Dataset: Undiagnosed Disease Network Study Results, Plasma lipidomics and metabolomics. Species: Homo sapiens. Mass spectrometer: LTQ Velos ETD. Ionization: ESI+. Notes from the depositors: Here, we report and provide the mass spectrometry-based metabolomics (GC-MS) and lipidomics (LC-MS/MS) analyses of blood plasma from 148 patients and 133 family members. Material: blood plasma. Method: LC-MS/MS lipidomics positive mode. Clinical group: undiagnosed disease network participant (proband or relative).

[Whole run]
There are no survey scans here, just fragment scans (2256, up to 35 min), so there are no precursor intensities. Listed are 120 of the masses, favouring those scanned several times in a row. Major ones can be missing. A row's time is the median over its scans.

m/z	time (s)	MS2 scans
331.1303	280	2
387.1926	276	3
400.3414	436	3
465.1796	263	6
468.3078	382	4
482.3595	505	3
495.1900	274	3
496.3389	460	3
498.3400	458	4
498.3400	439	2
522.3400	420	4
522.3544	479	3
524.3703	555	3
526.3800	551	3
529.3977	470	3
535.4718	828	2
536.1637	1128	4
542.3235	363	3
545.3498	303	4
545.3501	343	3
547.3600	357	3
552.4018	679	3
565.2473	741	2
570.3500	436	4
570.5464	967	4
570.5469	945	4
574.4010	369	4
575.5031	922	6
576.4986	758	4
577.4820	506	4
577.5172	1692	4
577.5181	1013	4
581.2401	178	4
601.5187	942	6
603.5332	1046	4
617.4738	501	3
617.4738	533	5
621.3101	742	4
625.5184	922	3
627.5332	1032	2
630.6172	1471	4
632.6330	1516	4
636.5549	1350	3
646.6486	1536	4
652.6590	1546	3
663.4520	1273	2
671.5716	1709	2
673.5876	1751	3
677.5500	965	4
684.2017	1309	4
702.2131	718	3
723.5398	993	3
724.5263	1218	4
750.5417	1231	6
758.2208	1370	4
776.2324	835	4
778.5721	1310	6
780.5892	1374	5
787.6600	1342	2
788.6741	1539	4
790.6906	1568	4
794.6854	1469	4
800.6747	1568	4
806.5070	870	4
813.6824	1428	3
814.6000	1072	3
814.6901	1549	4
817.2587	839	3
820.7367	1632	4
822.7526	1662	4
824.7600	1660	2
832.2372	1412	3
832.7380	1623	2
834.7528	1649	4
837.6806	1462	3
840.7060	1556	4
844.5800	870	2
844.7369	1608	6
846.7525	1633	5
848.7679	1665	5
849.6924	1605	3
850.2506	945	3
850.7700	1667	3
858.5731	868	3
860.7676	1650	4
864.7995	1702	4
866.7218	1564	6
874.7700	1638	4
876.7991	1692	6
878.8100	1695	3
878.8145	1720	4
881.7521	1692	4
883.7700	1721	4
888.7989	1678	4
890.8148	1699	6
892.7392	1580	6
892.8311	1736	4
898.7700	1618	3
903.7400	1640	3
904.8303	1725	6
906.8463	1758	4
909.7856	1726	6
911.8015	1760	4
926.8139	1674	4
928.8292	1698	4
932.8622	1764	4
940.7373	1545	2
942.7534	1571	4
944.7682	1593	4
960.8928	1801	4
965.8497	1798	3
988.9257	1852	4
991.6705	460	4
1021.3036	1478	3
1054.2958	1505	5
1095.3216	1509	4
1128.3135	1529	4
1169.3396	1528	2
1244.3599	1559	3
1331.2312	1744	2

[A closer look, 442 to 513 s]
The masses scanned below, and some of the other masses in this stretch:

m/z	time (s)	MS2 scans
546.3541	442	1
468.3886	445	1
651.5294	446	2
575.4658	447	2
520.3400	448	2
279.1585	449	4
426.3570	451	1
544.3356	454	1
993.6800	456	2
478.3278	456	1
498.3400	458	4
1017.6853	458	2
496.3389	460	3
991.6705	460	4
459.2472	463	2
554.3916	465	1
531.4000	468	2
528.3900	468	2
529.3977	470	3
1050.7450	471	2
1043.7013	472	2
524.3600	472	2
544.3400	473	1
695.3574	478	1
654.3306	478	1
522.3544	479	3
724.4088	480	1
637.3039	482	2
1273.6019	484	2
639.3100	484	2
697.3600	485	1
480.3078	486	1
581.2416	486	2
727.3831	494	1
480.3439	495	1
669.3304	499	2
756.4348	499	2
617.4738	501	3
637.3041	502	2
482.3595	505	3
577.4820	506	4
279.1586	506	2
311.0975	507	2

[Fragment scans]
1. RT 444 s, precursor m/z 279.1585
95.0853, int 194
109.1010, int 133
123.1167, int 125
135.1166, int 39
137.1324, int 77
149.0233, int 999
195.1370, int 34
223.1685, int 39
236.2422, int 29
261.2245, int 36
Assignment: Likely formula C16H22O4 ([M+H]+, ion C16H23O4+).

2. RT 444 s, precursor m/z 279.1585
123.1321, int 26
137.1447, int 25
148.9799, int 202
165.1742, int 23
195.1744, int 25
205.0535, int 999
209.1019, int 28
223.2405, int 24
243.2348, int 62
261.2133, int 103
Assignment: Composition C16H23O4+; not identified further. This scan alone may not settle the call. Much of the strong signal is not assigned to this ion.

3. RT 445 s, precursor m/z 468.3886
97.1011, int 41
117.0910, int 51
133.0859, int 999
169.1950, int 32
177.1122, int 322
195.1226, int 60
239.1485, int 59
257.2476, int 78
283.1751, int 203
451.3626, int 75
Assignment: Fragment formulas: 451.3626 C24H51O7+, 283.1751 C12H27O7+, 257.2476 C16H33O2+, 239.1485 C10H23O6+, 195.1226 C8H19O5+, 117.0910 C6H13O2+. [M+NH4]+ of C24H50O7; a weak lead is Hexaethylene glycol monododecyl ether, CCCCCCCCCCCCOCCOCCOCCOCCOCCOCCO or something close to it.

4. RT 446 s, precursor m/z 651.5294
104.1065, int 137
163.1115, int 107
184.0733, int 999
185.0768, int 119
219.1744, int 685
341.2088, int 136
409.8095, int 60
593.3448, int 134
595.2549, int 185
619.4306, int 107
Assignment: Fragments with one fitting formula: 163.1115 C11H15O+, 104.1065 C5H14NO+.

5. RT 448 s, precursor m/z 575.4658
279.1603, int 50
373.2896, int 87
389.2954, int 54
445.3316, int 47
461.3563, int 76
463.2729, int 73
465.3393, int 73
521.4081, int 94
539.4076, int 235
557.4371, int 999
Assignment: Ion formula probably C36H63O5+. This scan alone may not settle the call. Much of the strong signal is not assigned to this ion.

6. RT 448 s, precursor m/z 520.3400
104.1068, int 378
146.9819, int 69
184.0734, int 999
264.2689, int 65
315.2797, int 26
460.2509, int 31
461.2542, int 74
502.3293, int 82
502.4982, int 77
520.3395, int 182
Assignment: Peaks explained: 502.3293 C26H49NO6P+, 264.2689 C18H34N+, 184.0734 C5H15NO4P+, 104.1068 C5H14NO+. Likely formula C26H50NO7P ([M+H]+, ion C26H51NO7P+). Class: Glycerophospholipids.

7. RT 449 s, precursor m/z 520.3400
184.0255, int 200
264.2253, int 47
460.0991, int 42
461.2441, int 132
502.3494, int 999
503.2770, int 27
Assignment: Composition C26H51NO7P+; not identified further. This scan alone may not settle the call. Much of the strong signal is not assigned to this ion.

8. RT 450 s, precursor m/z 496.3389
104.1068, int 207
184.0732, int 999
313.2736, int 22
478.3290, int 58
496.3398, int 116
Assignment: Fragments: 478.3290 C24H49NO6P+, 184.0732 C5H15NO4P+, 104.1068 C5H14NO+. lysophosphatidylcholine; LPC 16:0; C24H50NO7P; [M+H]+. Branching and the place of the chain on the backbone are not determined.

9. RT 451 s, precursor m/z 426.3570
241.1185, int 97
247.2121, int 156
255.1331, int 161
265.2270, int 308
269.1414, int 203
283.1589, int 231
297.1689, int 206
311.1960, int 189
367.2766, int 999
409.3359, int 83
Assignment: Ion formula probably C25H48NO4+. Much of the strong signal is not assigned to this ion.

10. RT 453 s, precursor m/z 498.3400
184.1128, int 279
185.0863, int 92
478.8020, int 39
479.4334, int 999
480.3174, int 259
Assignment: Ion formula probably C27H48NO7+. This scan alone may not settle the call. Much of the strong signal is not assigned to this ion.

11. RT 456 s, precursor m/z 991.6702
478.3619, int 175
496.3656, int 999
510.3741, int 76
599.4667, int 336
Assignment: Elutes with scan 8, and together they fit one molecule, C24H50NO7P, as [M+H]+ there and [2M+H]+ here. The ion is then C48H101N2O14P2+.

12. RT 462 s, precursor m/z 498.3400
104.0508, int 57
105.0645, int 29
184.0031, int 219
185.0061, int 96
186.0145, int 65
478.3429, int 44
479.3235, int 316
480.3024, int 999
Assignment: Ion formula probably C27H48NO7+. This scan alone may not settle the call. Much of the strong signal is not assigned to this ion.

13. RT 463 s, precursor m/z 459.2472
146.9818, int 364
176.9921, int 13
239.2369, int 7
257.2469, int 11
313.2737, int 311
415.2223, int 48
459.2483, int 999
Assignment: [M+Na]+ of C21H41O7P; a weak lead is C=COP(=O)(O)OCC(O)COC(=O)CCCCCCCCCCCCCCC or something close to it. Class: Glycerophospholipids.
Structure candidates for C21H41O7P [M+Na]+, most likely first: 25% C=COP(=O)(O)OCC(O)COC(=O)CCCCCCCCCCCCCCC | 10% CCCCCCCCCCCCCCCC(=O)OCC(O)COP1(=O)OCCO1 (in silico) | 65% other

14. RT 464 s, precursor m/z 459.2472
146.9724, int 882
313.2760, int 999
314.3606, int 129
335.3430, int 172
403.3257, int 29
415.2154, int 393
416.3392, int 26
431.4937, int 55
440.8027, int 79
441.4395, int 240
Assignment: Ion formula probably C21H41NaO7P+. This scan alone may not settle the call.

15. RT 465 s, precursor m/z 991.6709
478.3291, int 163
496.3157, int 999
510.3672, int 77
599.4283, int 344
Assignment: This mass peaks at the same time as that of scan 8, and the two masses fit one molecule, C24H50NO7P, as [M+H]+ there and [2M+H]+ here. The ion is then C48H101N2O14P2+.

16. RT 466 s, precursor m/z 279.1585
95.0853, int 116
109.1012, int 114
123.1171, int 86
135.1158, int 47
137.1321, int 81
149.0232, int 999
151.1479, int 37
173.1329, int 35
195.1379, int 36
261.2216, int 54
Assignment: Likely formula C16H22O4 ([M+H]+, ion C16H23O4+).

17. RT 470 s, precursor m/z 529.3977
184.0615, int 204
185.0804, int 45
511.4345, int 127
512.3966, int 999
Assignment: Ion formula probably C32H53N2O4+. This scan alone may not settle the call.

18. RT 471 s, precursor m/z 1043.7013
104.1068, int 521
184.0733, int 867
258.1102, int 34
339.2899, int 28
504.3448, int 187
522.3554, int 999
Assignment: Assigned ions: 184.0733 C5H15NO4P+, 104.1068 C5H14NO+. Composition C52H105N2O14P2+; not identified further. Class: Glycerophospholipids.

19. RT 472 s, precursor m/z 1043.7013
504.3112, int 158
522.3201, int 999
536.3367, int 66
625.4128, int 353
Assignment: Ion formula probably C52H105N2O14P2+. This scan alone may not settle the call. Much of the strong signal is not assigned to this ion.

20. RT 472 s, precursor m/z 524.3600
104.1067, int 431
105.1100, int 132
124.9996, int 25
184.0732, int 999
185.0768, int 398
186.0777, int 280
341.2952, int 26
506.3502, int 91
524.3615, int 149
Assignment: Ion formula probably C26H53NO7P+. What was isolated is the M+2 isotope of that ion.

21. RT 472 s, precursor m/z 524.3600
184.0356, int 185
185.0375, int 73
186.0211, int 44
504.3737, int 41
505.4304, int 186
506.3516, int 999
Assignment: Ion formula probably C26H53NO7P+. What was isolated is the M+2 isotope of that ion.

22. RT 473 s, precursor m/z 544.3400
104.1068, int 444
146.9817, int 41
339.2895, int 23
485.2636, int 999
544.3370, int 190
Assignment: Ion formula probably C28H51NO7P+.

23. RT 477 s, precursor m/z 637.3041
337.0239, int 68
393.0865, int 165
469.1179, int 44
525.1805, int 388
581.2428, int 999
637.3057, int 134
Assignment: Precursor loses C4H8 to 581.2428. Ion formula probably C33H51O8P2+. This ion alone may not settle the call.

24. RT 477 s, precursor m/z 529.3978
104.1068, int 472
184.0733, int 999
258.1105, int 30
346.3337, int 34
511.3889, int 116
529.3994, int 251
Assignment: Precursor loses H2O to 511.3889. Fragments with one fitting formula: 104.1068 C5H14NO+. Formula candidates: C32H53N2O4+ 0.76. The first would be C32H52N2O4 as [M+H]+.

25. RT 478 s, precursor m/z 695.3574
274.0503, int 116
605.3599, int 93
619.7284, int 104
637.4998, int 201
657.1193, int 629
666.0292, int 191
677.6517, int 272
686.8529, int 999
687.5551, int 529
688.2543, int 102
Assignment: Ion formula probably C35H57N2O8P2+. This ion alone may not settle the call. Much of the strong signal is not assigned to this ion.

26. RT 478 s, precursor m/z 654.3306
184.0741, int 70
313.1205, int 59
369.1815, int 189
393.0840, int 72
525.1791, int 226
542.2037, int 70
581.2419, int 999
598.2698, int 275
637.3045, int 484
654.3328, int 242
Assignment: Precursor loses NH3 to 637.3045, C4H8 to 598.2698. Ion formula probably C33H54NO8P2+.

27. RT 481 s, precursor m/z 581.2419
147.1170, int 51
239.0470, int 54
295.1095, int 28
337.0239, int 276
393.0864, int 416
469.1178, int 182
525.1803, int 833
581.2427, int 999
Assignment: Precursor loses C4H8 to 525.1803. Fragments with one fitting formula: 147.1170 C11H15+. Formula candidates: C29H43O8P2+ 0.22.

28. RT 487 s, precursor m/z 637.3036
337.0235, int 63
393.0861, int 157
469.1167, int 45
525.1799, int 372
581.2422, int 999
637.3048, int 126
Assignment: Precursor loses C4H8 to 581.2422. Ion formula probably C33H51O8P2+. This ion alone may not settle the call.

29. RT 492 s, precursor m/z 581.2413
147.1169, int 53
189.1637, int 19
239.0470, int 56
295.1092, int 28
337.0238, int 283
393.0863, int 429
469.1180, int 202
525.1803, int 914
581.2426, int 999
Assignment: Precursor loses C4H8 to 525.1803. Fragments with one fitting formula: 147.1169 C11H15+.

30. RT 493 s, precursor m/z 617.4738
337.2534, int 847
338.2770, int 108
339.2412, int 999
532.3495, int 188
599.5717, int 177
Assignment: Ion formula probably C36H66NaO6+. This scan alone may not settle the call.

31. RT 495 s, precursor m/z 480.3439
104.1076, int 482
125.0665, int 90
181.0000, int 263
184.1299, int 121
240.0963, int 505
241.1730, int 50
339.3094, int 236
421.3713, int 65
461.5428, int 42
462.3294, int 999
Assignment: Ion formula probably C24H51NO6P+.

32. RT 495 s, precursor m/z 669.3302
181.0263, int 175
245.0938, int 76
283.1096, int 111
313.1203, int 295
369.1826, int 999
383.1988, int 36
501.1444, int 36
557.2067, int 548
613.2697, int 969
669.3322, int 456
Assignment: Precursor loses C4H8 to 613.2697. Formula candidates: C34H55O9P2+ 0.14.

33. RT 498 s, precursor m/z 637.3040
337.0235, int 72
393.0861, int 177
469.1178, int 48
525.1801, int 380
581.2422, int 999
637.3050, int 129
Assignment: Precursor loses C4H8 to 581.2422. Formula candidates: C27H50NaO15+ 0.40.

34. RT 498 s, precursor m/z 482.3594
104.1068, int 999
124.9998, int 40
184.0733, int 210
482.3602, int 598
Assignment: Fragments: 184.0733 C5H15NO4P+, 124.9998 C2H6O4P+, 104.1068 C5H14NO+. Probably LPC O-16:0, C24H52NO6P, as [M+H]+.

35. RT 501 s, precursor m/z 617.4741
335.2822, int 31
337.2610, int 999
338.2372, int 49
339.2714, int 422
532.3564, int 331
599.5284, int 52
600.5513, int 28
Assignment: Ion formula probably C36H66NaO6+. This scan alone may not settle the call.

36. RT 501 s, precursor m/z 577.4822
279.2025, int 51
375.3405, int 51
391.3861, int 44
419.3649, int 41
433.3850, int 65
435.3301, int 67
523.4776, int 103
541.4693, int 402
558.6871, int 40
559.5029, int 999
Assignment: Composition C36H65O5+; not identified further. This scan alone may not settle the call. Much of the strong signal is not assigned to this ion.

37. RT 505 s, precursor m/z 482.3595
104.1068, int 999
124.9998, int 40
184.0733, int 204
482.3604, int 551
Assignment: Probably LPC O-16:0, C24H52NO6P, as [M+H]+.

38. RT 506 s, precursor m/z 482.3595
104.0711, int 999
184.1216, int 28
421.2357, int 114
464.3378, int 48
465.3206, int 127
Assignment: Probably LPC O-16:0, C24H52NO6P, as [M+H]+. This scan alone may not settle the call.

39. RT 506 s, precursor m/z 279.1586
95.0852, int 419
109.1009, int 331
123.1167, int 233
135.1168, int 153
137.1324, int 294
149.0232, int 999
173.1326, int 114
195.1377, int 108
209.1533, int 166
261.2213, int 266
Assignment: Likely formula C16H22O4 ([M+H]+, ion C16H23O4+). Class: Benzene and substituted derivatives.

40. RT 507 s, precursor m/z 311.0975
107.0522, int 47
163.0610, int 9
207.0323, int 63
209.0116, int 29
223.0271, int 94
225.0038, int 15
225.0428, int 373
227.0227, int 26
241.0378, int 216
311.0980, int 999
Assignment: Likely siloxane background ion.

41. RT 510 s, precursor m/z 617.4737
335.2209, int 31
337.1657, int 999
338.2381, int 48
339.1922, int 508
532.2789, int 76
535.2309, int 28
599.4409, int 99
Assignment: Ion formula probably C36H66NaO6+. This scan alone may not settle the call.

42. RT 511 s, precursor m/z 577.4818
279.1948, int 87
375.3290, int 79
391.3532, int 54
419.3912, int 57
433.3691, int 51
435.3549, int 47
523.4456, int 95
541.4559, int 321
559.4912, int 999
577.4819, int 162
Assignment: Ion formula probably C36H65O5+. Much of the strong signal is not assigned to this ion.

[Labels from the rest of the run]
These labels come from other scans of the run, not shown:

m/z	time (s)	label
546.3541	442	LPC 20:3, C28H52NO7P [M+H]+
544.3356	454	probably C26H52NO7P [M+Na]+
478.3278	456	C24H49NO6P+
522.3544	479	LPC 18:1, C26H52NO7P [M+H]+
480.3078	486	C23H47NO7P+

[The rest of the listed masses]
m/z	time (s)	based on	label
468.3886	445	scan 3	tentatively Hexaethylene glycol monododecyl ether or an isomer, C24H50O7 [M+NH4]+, usually a lab contaminant
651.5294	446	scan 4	unknown
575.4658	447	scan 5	tentatively C36H63O5+ (the spectrum may be mixed)
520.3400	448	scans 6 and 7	probably C26H50NO7P [M+H]+
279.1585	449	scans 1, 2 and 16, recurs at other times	probably C16H22O4 [M+H]+ (perhaps background, or a peak's tail)
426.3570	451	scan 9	tentatively C25H48NO4+ (the spectrum may be mixed)
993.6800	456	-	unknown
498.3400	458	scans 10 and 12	tentatively C27H48NO7+ (the spectrum may be mixed)
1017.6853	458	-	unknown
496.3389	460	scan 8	LPC 16:0, C24H50NO7P [M+H]+
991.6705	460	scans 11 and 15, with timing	probably [2M+H]+ of the molecule that gives 496.3389 (LPC 16:0)
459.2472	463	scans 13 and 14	tentatively C=COP(=O)(O)OCC(O)COC(=O)CCCCCCCCCCCCCCC or an isomer, C21H41O7P [M+Na]+
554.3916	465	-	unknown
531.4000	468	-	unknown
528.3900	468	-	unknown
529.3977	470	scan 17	tentatively C32H53N2O4+
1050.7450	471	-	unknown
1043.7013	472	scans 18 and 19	C52H105N2O14P2+
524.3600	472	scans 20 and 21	perhaps an isotope peak of C26H53NO7P+
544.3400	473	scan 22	tentatively C28H51NO7P+
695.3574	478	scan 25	tentatively C35H57N2O8P2+ (the spectrum may be mixed)
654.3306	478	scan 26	tentatively C33H54NO8P2+
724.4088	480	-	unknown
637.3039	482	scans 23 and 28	tentatively C33H51O8P2+
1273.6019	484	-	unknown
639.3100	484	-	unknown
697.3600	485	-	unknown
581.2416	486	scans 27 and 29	unknown
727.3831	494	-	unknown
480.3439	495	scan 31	tentatively C24H51NO6P+
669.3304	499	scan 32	unknown
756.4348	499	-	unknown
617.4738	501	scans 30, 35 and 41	tentatively C36H66NaO6+
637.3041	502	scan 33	unknown
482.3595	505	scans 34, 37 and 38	likely LPC O-16:0, C24H52NO6P [M+H]+
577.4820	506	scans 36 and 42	probably C36H65O5+ (the spectrum may be mixed)
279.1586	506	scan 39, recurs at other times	probably C16H22O4 [M+H]+ (perhaps background, or a peak's tail)
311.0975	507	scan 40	probably a siloxane background ion

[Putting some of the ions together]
- At 460 s, 2 masses probably come from one molecule, LPC 16:0 (C24H50NO7P): 496.3389 [M+H]+ and 991.6705 [2M+H]+.